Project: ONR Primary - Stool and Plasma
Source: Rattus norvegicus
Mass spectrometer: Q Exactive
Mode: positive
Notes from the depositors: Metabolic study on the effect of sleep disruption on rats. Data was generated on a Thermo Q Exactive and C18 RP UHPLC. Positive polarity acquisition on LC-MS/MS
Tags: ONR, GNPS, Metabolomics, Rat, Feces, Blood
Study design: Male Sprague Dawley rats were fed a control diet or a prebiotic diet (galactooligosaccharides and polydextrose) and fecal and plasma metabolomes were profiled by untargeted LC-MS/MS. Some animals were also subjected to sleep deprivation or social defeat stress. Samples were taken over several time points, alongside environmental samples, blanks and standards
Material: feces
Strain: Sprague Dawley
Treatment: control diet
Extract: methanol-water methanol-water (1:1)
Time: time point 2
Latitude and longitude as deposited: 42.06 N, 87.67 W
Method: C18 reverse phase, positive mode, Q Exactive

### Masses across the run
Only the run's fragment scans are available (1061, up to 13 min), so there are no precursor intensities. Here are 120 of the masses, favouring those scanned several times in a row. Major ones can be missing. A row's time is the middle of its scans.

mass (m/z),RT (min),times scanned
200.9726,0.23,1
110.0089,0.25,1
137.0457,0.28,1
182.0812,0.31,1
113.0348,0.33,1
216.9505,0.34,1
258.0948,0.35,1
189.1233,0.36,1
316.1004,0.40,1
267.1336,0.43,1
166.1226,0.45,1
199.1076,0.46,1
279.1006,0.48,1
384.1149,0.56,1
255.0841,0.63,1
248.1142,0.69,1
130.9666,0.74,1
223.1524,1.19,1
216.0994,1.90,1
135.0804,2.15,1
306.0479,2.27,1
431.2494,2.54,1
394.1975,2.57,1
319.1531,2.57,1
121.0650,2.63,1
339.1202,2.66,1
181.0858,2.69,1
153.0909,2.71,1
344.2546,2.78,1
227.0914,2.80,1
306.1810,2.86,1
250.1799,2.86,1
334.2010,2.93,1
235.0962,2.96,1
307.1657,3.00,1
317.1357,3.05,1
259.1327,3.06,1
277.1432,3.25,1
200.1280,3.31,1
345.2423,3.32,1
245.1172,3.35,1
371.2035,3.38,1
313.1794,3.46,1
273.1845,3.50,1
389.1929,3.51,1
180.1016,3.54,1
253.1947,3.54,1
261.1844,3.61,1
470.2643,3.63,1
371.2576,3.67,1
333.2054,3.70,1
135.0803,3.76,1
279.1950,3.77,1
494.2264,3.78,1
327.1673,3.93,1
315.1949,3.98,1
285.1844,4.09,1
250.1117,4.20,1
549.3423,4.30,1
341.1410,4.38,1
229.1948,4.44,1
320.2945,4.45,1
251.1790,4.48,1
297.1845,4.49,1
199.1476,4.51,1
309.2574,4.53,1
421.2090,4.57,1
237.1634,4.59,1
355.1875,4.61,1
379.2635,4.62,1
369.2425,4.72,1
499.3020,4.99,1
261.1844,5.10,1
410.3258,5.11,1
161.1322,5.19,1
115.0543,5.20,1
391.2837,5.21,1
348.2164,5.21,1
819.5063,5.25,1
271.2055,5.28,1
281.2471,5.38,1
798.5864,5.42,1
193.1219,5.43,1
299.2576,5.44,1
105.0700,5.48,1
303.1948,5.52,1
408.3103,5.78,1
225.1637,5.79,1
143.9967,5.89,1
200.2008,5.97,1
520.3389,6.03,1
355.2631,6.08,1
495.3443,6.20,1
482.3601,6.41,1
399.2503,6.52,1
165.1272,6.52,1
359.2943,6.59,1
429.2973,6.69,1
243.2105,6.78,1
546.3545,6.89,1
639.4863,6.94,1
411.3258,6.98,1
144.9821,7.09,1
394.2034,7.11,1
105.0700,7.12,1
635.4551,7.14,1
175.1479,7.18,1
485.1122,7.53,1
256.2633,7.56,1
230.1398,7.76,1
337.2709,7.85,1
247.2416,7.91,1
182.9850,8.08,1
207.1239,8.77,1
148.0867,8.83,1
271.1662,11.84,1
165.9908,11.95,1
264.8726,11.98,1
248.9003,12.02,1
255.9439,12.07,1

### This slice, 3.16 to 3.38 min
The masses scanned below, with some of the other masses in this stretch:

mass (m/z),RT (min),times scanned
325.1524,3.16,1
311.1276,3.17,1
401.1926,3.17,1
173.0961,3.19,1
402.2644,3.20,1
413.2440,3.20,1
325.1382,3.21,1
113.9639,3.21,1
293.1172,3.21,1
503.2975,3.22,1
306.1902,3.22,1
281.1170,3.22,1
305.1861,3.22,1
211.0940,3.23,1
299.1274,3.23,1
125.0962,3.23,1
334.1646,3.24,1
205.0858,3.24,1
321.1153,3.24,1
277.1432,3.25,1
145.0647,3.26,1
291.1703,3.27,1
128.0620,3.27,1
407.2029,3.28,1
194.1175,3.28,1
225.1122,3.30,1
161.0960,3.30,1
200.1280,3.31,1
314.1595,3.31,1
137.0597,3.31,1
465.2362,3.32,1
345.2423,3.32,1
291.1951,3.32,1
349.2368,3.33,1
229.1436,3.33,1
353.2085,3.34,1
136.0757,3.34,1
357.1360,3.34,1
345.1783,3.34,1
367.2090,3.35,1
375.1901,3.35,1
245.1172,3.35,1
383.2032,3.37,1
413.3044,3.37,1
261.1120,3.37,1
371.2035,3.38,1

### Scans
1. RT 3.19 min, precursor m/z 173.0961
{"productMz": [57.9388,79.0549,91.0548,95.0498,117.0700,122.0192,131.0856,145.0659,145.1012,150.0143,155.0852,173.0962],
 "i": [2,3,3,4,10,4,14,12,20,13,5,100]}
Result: The ion is C12H13O+.
Peak assignments:
  m/z 79.0549 C6H7+ (C6H6O lost)
  m/z 91.0548 C7H7+ (C5H6O lost)
  m/z 95.0498 C6H7O+ (C6H6 lost)
  m/z 117.0700 C9H9+ (C3H4O lost)
  m/z 131.0856 C10H11+ (C2H2O lost)
  m/z 145.0659 C10H9O+ (C2H4 lost)
  m/z 145.1012 C11H13+ (CO lost)
  m/z 155.0852 C12H11+ (H2O lost)
  m/z 173.0962 C12H13O+ precursor

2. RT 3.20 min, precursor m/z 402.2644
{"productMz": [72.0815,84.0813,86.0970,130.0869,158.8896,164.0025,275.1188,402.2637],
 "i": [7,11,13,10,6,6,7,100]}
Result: Ion formula probably C24H36NO4+. This scan alone may not settle the call.
Candidates, with the chance of each:
  Aspochalasin E, CC1=CC2C=C(C)C(C)C3C(CC(C)C)NC(=O)C23C(=O)CC(O)C(O)C(O)CC1 as [M+H-H2O]+ (12%)
  Aspochalasin S, CC1=CC2C=C(C)C(C)C3C(CC(C)C)NC(=O)C23C(=O)CC(O)C(=O)CCC1 as [M+H]+ (8%)
  Flavipesine A, C=C1CCC(O)C23CCC(O)(O2)C24C(=O)NC(CC(C)C)C2C(C)C(C)=CC4C13 as [M+H]+ (4%)
  something else (76%)
Peak assignments:
  m/z 72.0815 C4H10N+
  m/z 84.0813 C5H10N+
  m/z 86.0970 C5H12N+
  m/z 130.0869 C6H12NO2+
  m/z 402.2637 C24H36NO4+ precursor

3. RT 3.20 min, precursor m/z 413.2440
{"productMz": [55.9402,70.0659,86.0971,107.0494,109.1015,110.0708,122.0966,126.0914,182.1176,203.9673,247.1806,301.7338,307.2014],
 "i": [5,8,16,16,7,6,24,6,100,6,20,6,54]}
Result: Ion formula probably C24H33N2O4+.
Peak assignments:
  m/z 70.0659 C4H8N+
  m/z 86.0971 C5H12N+
  m/z 107.0494 C7H7O+
  m/z 109.1015 C8H13+
  m/z 122.0966 C8H12N+
  m/z 126.0914 C7H12NO+
  m/z 182.1176 C10H16NO2+
  m/z 247.1806 C15H23N2O+
  m/z 307.2014 C17H27N2O3+

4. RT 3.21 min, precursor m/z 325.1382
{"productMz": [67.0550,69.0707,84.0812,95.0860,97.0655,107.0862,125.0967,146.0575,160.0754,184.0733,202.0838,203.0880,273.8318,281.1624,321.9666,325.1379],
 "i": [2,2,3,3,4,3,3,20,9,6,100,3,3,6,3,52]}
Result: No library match. Ranked ion formulas (unconfirmed): C15H21N2O6+, score 0.16.

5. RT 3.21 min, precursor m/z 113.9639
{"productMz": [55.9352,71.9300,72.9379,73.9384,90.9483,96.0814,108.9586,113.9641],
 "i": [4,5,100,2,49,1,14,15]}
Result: Reads as iron adduct ion (FeC2H4NO+).

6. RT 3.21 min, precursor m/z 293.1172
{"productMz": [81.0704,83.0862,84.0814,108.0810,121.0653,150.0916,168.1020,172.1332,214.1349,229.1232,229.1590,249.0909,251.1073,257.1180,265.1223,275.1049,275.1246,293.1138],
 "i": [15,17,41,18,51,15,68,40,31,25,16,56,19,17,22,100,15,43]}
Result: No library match. Formula: undetermined. Precursor loses CO to 265.1223, C2H2O to 251.1073. By mass alone: 172.1332 C9H18NO2+, 150.0916 C9H12NO+, 121.0653 C8H9O+, 108.0810 C7H10N+, 84.0814 C5H10N+, 83.0862 C6H11+, 81.0704 C6H9+. Often a marker: 84.0814 (lysine or pipecolate immonium); isomers are possible.

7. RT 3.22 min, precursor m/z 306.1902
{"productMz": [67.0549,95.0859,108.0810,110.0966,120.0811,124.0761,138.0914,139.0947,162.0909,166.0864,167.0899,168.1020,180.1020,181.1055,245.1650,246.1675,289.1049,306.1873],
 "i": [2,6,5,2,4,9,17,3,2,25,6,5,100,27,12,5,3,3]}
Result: Ion formula probably C17H25N2O3+. What was isolated is the M+1 isotope of that ion.

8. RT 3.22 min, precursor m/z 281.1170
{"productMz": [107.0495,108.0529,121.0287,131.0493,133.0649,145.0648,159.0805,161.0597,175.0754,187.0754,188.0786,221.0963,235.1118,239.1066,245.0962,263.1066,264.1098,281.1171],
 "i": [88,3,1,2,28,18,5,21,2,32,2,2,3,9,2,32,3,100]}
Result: The ion is C18H17O3+.
Peak assignments:
  m/z 107.0495 C7H7O+
  m/z 133.0649 C9H9O+
  m/z 145.0648 C10H9O+
  m/z 159.0805 C11H11O+
  m/z 161.0597 C10H9O2+
  m/z 187.0754 C12H11O2+ (C6H6O lost)
  m/z 239.1066 C16H15O2+ (C2H2O lost)
  m/z 263.1066 C18H15O2+ (H2O lost)
  m/z 281.1171 C18H17O3+ precursor

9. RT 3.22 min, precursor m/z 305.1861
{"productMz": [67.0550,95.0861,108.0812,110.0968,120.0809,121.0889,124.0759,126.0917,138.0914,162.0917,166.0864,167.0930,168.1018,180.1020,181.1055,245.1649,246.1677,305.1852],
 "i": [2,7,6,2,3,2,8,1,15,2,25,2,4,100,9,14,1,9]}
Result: The ion is C17H25N2O3+.
Peak assignments:
  m/z 95.0861 C7H11+
  m/z 108.0812 C7H10N+
  m/z 124.0759 C7H10NO+
  m/z 138.0914 C8H12NO+
  m/z 166.0864 C9H12NO2+
  m/z 168.1018 C9H14NO2+
  m/z 180.1020 C10H14NO2+
  m/z 245.1649 C15H21N2O+ (C2H4O2 lost)
  m/z 305.1852 C17H25N2O3+ precursor

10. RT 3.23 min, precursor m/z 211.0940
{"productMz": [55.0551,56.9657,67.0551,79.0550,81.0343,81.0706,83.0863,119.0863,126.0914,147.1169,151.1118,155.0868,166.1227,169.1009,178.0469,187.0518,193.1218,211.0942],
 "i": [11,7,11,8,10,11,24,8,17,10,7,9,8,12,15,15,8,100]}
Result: Ion formula probably C9H16NaO4+. This scan alone may not settle the call.

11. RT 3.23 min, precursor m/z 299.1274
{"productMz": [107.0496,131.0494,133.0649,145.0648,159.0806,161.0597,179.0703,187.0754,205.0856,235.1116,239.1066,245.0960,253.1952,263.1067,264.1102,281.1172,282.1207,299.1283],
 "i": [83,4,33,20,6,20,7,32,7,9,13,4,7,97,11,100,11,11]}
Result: Putatively Enterolactone (C18H18O4, [M+H]+): O=C1OCC(Cc2cccc(O)c2)C1Cc1cccc(O)c1. Belongs to Lignans, neolignans and related compounds > Furanoid lignans.
Peak assignments:
  m/z 107.0496 C7H7O+ (piece *Cc1cccc(O)c1)
  m/z 133.0649 C9H9O+
  m/z 145.0648 C10H9O+
  m/z 159.0806 C11H11O+
  m/z 161.0597 C10H9O2+
  m/z 179.0703 C10H11O3+
  m/z 187.0754 C12H11O2+
  m/z 205.0856 C12H13O3+ (C6H6O lost)
  m/z 235.1116 C17H15O+ (CH2O2 + H2O lost)
  m/z 239.1066 C16H15O2+ (C2H4O2 lost)
  m/z 263.1067 C18H15O2+ (2 H2O lost)
  m/z 281.1172 C18H17O3+ (H2O lost)
  m/z 299.1283 C18H19O4+ precursor

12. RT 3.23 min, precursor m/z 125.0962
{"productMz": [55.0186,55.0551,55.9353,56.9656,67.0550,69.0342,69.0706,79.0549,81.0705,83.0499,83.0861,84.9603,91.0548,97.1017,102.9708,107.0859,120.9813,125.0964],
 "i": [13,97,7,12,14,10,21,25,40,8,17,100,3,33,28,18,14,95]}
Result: Likely formula C8H12O ([M+H]+, ion C8H13O+).
Peak assignments:
  m/z 55.0186 C3H3O+ (C5H10 lost)
  m/z 55.0551 C4H7+ (C4H6O lost)
  m/z 67.0550 C5H7+ (C3H6O lost)
  m/z 69.0342 C4H5O+ (C4H8 lost)
  m/z 69.0706 C5H9+ (C3H4O lost)
  m/z 79.0549 C6H7+ (C2H6O lost)
  m/z 81.0705 C6H9+ (C2H4O lost)
  m/z 83.0499 C5H7O+ (C3H6 lost)
  m/z 83.0861 C6H11+ (C2H2O lost)
  m/z 97.1017 C7H13+ (CO lost)
  m/z 107.0859 C8H11+ (H2O lost)
  m/z 125.0964 C8H13O+ precursor

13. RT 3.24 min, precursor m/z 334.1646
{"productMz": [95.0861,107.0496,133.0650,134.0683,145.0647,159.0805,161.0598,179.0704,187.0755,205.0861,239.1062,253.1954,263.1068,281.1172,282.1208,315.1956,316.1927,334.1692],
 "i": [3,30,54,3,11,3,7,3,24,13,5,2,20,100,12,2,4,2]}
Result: Likely formula C18H20O5 ([M+NH4]+, ion C18H24NO5+).
Peak assignments:
  m/z 107.0496 C7H7O+
  m/z 133.0650 C9H9O+
  m/z 145.0647 C10H9O+
  m/z 161.0598 C10H9O2+
  m/z 187.0755 C12H11O2+
  m/z 205.0861 C12H13O3+
  m/z 239.1062 C16H15O2+
  m/z 263.1068 C18H15O2+
  m/z 281.1172 C18H17O3+ (2 H2O + NH3 lost)
  m/z 334.1692 C18H24NO5+ precursor

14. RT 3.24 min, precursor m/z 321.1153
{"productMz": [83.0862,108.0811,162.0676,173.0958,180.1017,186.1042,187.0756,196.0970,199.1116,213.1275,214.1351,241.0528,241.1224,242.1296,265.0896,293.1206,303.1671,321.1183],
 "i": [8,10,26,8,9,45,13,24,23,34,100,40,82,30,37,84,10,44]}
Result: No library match. Ranked ion formulas (unconfirmed): C17H21O4S+, score 0.58. If right, neutral C17H20O4S, [M+H]+. Under C17H21O4S+: peaks explained: 293.1206 C16H21O3S+, 265.0896 C14H17O3S+, 241.1224 C16H17O2+, 241.0528 C11H13O4S+, 213.1275 C15H17O+, 199.1116 C14H15O+, 187.0756 C12H11O2+, 173.0958 C12H13O+, 83.0862 C6H11+. Precursor loses CO to 293.1206.

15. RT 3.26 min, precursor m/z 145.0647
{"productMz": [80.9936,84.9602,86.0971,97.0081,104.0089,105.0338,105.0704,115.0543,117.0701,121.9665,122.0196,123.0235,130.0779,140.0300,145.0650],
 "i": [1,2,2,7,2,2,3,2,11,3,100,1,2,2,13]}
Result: The ion is C10H9O+. This scan alone may not settle the call. Much of the strong signal is not assigned to this ion.

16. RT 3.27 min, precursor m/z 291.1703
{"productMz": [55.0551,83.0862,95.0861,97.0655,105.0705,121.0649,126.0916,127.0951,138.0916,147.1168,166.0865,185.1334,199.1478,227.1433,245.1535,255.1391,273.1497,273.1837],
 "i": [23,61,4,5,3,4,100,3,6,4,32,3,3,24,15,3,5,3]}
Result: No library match. Ranked ion formulas (unconfirmed): C16H23N2O3+, score 0.65. If right, neutral C16H22N2O3, [M+H]+. Under C16H23N2O3+: fragment formulas: 166.0865 C9H12NO2+, 147.1168 C11H15+, 138.0916 C8H12NO+, 126.0916 C7H12NO+, 97.0655 C6H9O+, 83.0862 C6H11+, 55.0551 C4H7+.

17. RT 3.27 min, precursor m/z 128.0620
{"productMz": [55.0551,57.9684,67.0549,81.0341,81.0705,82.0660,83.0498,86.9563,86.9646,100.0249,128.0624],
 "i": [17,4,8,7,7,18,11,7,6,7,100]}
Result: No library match. Formula: undetermined. By mass alone: 67.0549 C5H7+.

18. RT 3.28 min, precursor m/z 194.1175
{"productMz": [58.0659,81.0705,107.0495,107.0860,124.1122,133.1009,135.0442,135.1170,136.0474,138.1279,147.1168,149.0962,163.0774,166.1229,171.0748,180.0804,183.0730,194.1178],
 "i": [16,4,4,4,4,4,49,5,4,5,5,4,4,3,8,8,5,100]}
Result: Likely formula C11H15NO2 ([M+H]+, ion C11H16NO2+).
Peak assignments:
  m/z 58.0659 C3H8N+
  m/z 81.0705 C6H9+
  m/z 107.0495 C7H7O+ (C4H9NO lost)
  m/z 107.0860 C8H11+ (C3H5NO2 lost)
  m/z 124.1122 C8H14N+ (C3H2O2 lost)
  m/z 133.1009 C10H13+ (CH3NO2 lost)
  m/z 135.0442 C8H7O2+ (C3H9N lost)
  m/z 135.1170 C10H15+ (CHNO2 lost)
  m/z 138.1279 C9H16N+ (C2O2 lost)
  m/z 149.0962 C10H13O+ (CH3NO lost)
  m/z 166.1229 C10H16NO+ (CO lost)
  m/z 194.1178 C11H16NO2+ precursor

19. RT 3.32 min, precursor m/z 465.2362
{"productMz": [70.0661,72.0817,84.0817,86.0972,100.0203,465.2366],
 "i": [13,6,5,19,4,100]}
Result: Likely formula C25H34N2O5 ([M+Na]+, ion C25H34N2NaO5+). This ion alone may not settle the call.
Peak assignments:
  m/z 70.0661 C4H8N+
  m/z 72.0817 C4H10N+
  m/z 84.0817 C5H10N+
  m/z 86.0972 C5H12N+
  m/z 465.2366 C25H34N2NaO5+ precursor

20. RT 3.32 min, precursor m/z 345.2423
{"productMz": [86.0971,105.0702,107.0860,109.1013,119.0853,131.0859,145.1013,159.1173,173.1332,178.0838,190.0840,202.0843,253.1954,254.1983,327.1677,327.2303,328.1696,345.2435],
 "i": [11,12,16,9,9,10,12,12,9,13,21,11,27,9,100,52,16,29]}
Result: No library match. Formula: undetermined. By mass alone: 173.1332 C13H17+, 159.1173 C12H15+, 145.1013 C11H13+, 131.0859 C10H11+, 119.0853 C9H11+, 109.1013 C8H13+, 107.0860 C8H11+, 105.0702 C8H9+, 86.0971 C5H12N+.

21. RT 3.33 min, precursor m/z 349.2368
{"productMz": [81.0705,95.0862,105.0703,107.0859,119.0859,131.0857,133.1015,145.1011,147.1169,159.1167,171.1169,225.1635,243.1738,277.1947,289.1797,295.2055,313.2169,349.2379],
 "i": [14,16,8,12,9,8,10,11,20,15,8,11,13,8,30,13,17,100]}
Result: Tentatively Alfadolone, CC12CC(=O)C3C(CCC4CC(O)CCC43C)C1CCC2C(=O)CO (C21H32O4, [M+H]+).
Candidates for C21H32O4 [M+H]+, with the chance of each:
  Alfadolone, CC12CC(=O)C3C(CCC4CC(O)CCC43C)C1CCC2C(=O)CO (50%)
  CC(=O)C1(O)CCC2C3CCC4CC(O)CCC4(C)C3C(=O)CC21C (10%)
  CC(=O)C1CCC2C3CCC4CC(O)C(O)CC4(C)C3C(=O)CC12C (8%)
  CC(=O)C1(O)CCC2C3CC(=O)C4CC(O)CCC4(C)C3CCC21C (5%)
  CC1(O)OC2OC3CC24C(CCC14)C1CCC2CC(O)CCC2(C)C31 (4%)
  something else (23%)
Peak assignments:
  m/z 81.0705 C6H9+
  m/z 95.0862 C7H11+
  m/z 105.0703 C8H9+
  m/z 107.0859 C8H11+
  m/z 119.0859 C9H11+
  m/z 131.0857 C10H11+
  m/z 133.1015 C10H13+
  m/z 145.1011 C11H13+
  m/z 147.1169 C11H15+
  m/z 159.1167 C12H15+
  m/z 171.1169 C13H15+
  m/z 277.1947 C21H25+
  m/z 289.1797 C18H25O3+ (C3H8O lost)
  m/z 295.2055 C21H27O+ (3 H2O lost)
  m/z 313.2169 C21H29O2+ (2 H2O lost)
  m/z 349.2379 C21H33O4+ precursor

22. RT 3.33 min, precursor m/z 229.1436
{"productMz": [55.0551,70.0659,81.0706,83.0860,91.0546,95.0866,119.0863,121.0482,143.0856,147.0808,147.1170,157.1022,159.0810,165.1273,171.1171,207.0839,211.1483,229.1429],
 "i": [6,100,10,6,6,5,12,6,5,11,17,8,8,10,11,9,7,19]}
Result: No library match. Formula: undetermined. Precursor loses CH2O2 + H2O to 165.1273. By mass alone: 165.1273 C11H17O+, 83.0860 C6H11+, 81.0706 C6H9+.

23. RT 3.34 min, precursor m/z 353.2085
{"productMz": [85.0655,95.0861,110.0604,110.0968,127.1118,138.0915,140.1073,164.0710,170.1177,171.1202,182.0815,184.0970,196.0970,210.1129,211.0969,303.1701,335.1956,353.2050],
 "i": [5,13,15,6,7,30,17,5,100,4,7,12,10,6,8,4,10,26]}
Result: The ion is C21H30NaO3+. This ion alone may not settle the call. Much of the strong signal is not assigned to this ion.

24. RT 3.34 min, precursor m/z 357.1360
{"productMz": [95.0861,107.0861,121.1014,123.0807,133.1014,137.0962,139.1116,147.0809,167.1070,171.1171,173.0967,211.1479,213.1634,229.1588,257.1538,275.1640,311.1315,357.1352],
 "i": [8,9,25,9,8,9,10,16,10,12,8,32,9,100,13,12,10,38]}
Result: Likely formula C17H24O6S ([M+H]+, ion C17H25O6S+).
Peak assignments:
  m/z 95.0861 C7H11+
  m/z 107.0861 C8H11+
  m/z 121.1014 C9H13+
  m/z 123.0807 C8H11O+
  m/z 133.1014 C10H13+
  m/z 137.0962 C9H13O+
  m/z 139.1116 C9H15O+
  m/z 147.0809 C10H11O+
  m/z 167.1070 C10H15O2+
  m/z 171.1171 C13H15+
  m/z 173.0967 C12H13O+
  m/z 211.1479 C16H19+
  m/z 213.1634 C16H21+
  m/z 229.1588 C16H21O+
  m/z 257.1538 C17H21O2+
  m/z 275.1640 C17H23O3+ (H2O3S lost)
  m/z 311.1315 C16H23O4S+ (CH2O2 lost)
  m/z 357.1352 C17H25O6S+ precursor

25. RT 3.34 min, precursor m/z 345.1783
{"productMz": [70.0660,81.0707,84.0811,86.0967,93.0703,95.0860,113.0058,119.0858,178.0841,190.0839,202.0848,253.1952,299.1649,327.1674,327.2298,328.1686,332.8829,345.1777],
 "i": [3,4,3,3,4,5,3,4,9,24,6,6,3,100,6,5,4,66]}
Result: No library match. Ranked ion formulas (unconfirmed): C17H26N2NaO4+, score 0.26.

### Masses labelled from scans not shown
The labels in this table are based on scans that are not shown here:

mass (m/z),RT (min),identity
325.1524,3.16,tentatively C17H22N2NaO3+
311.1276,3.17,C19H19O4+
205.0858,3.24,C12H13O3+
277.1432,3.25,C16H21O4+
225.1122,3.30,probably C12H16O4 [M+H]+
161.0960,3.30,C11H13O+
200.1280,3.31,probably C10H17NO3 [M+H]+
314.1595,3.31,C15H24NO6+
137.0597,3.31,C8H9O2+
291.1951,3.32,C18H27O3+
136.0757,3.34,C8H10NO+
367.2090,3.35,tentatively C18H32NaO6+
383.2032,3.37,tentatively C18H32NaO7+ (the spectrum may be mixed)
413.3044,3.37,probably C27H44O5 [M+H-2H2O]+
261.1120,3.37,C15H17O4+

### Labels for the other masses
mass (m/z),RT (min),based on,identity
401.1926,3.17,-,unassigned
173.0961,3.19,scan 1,C12H13O+
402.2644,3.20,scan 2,tentatively C24H36NO4+
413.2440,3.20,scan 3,tentatively C24H33N2O4+
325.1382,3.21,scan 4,unassigned
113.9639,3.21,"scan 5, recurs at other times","probably an iron adduct ion (perhaps background, or a peak's tail)"
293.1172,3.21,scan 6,unassigned
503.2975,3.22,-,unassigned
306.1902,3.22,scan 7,perhaps an isotope peak of C17H25N2O3+
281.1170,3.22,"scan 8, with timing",probably [M+H-H2O]+ of the molecule that gives 299.1274 (putatively Enterolactone)
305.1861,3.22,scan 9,C17H25N2O3+
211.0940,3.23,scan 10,tentatively C9H16NaO4+
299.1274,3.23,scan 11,"putatively Enterolactone, C18H18O4 [M+H]+"
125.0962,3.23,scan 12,probably C8H12O [M+H]+
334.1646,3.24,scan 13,probably C18H20O5 [M+NH4]+
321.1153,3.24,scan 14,unassigned
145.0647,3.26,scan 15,probably C10H9O+ (the spectrum may be mixed)
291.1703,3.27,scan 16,unassigned
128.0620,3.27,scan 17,unassigned
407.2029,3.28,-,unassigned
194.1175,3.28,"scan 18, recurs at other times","probably C11H15NO2 [M+H]+ (perhaps background, or a peak's tail)"
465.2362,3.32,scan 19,probably C25H34N2O5 [M+Na]+
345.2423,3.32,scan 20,unassigned
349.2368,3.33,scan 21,"tentatively Alfadolone, C21H32O4 [M+H]+"
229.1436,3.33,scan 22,unassigned
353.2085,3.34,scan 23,probably C21H30NaO3+ (the spectrum may be mixed)
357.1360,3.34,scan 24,probably C17H24O6S [M+H]+
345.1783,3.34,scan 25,unassigned
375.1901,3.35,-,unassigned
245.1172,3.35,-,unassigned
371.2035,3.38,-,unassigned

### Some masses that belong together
- At 3.23 min, 2 masses probably come from one molecule, putatively Enterolactone (C18H18O4): 299.1274 [M+H]+ and 281.1170 [M+H-H2O]+.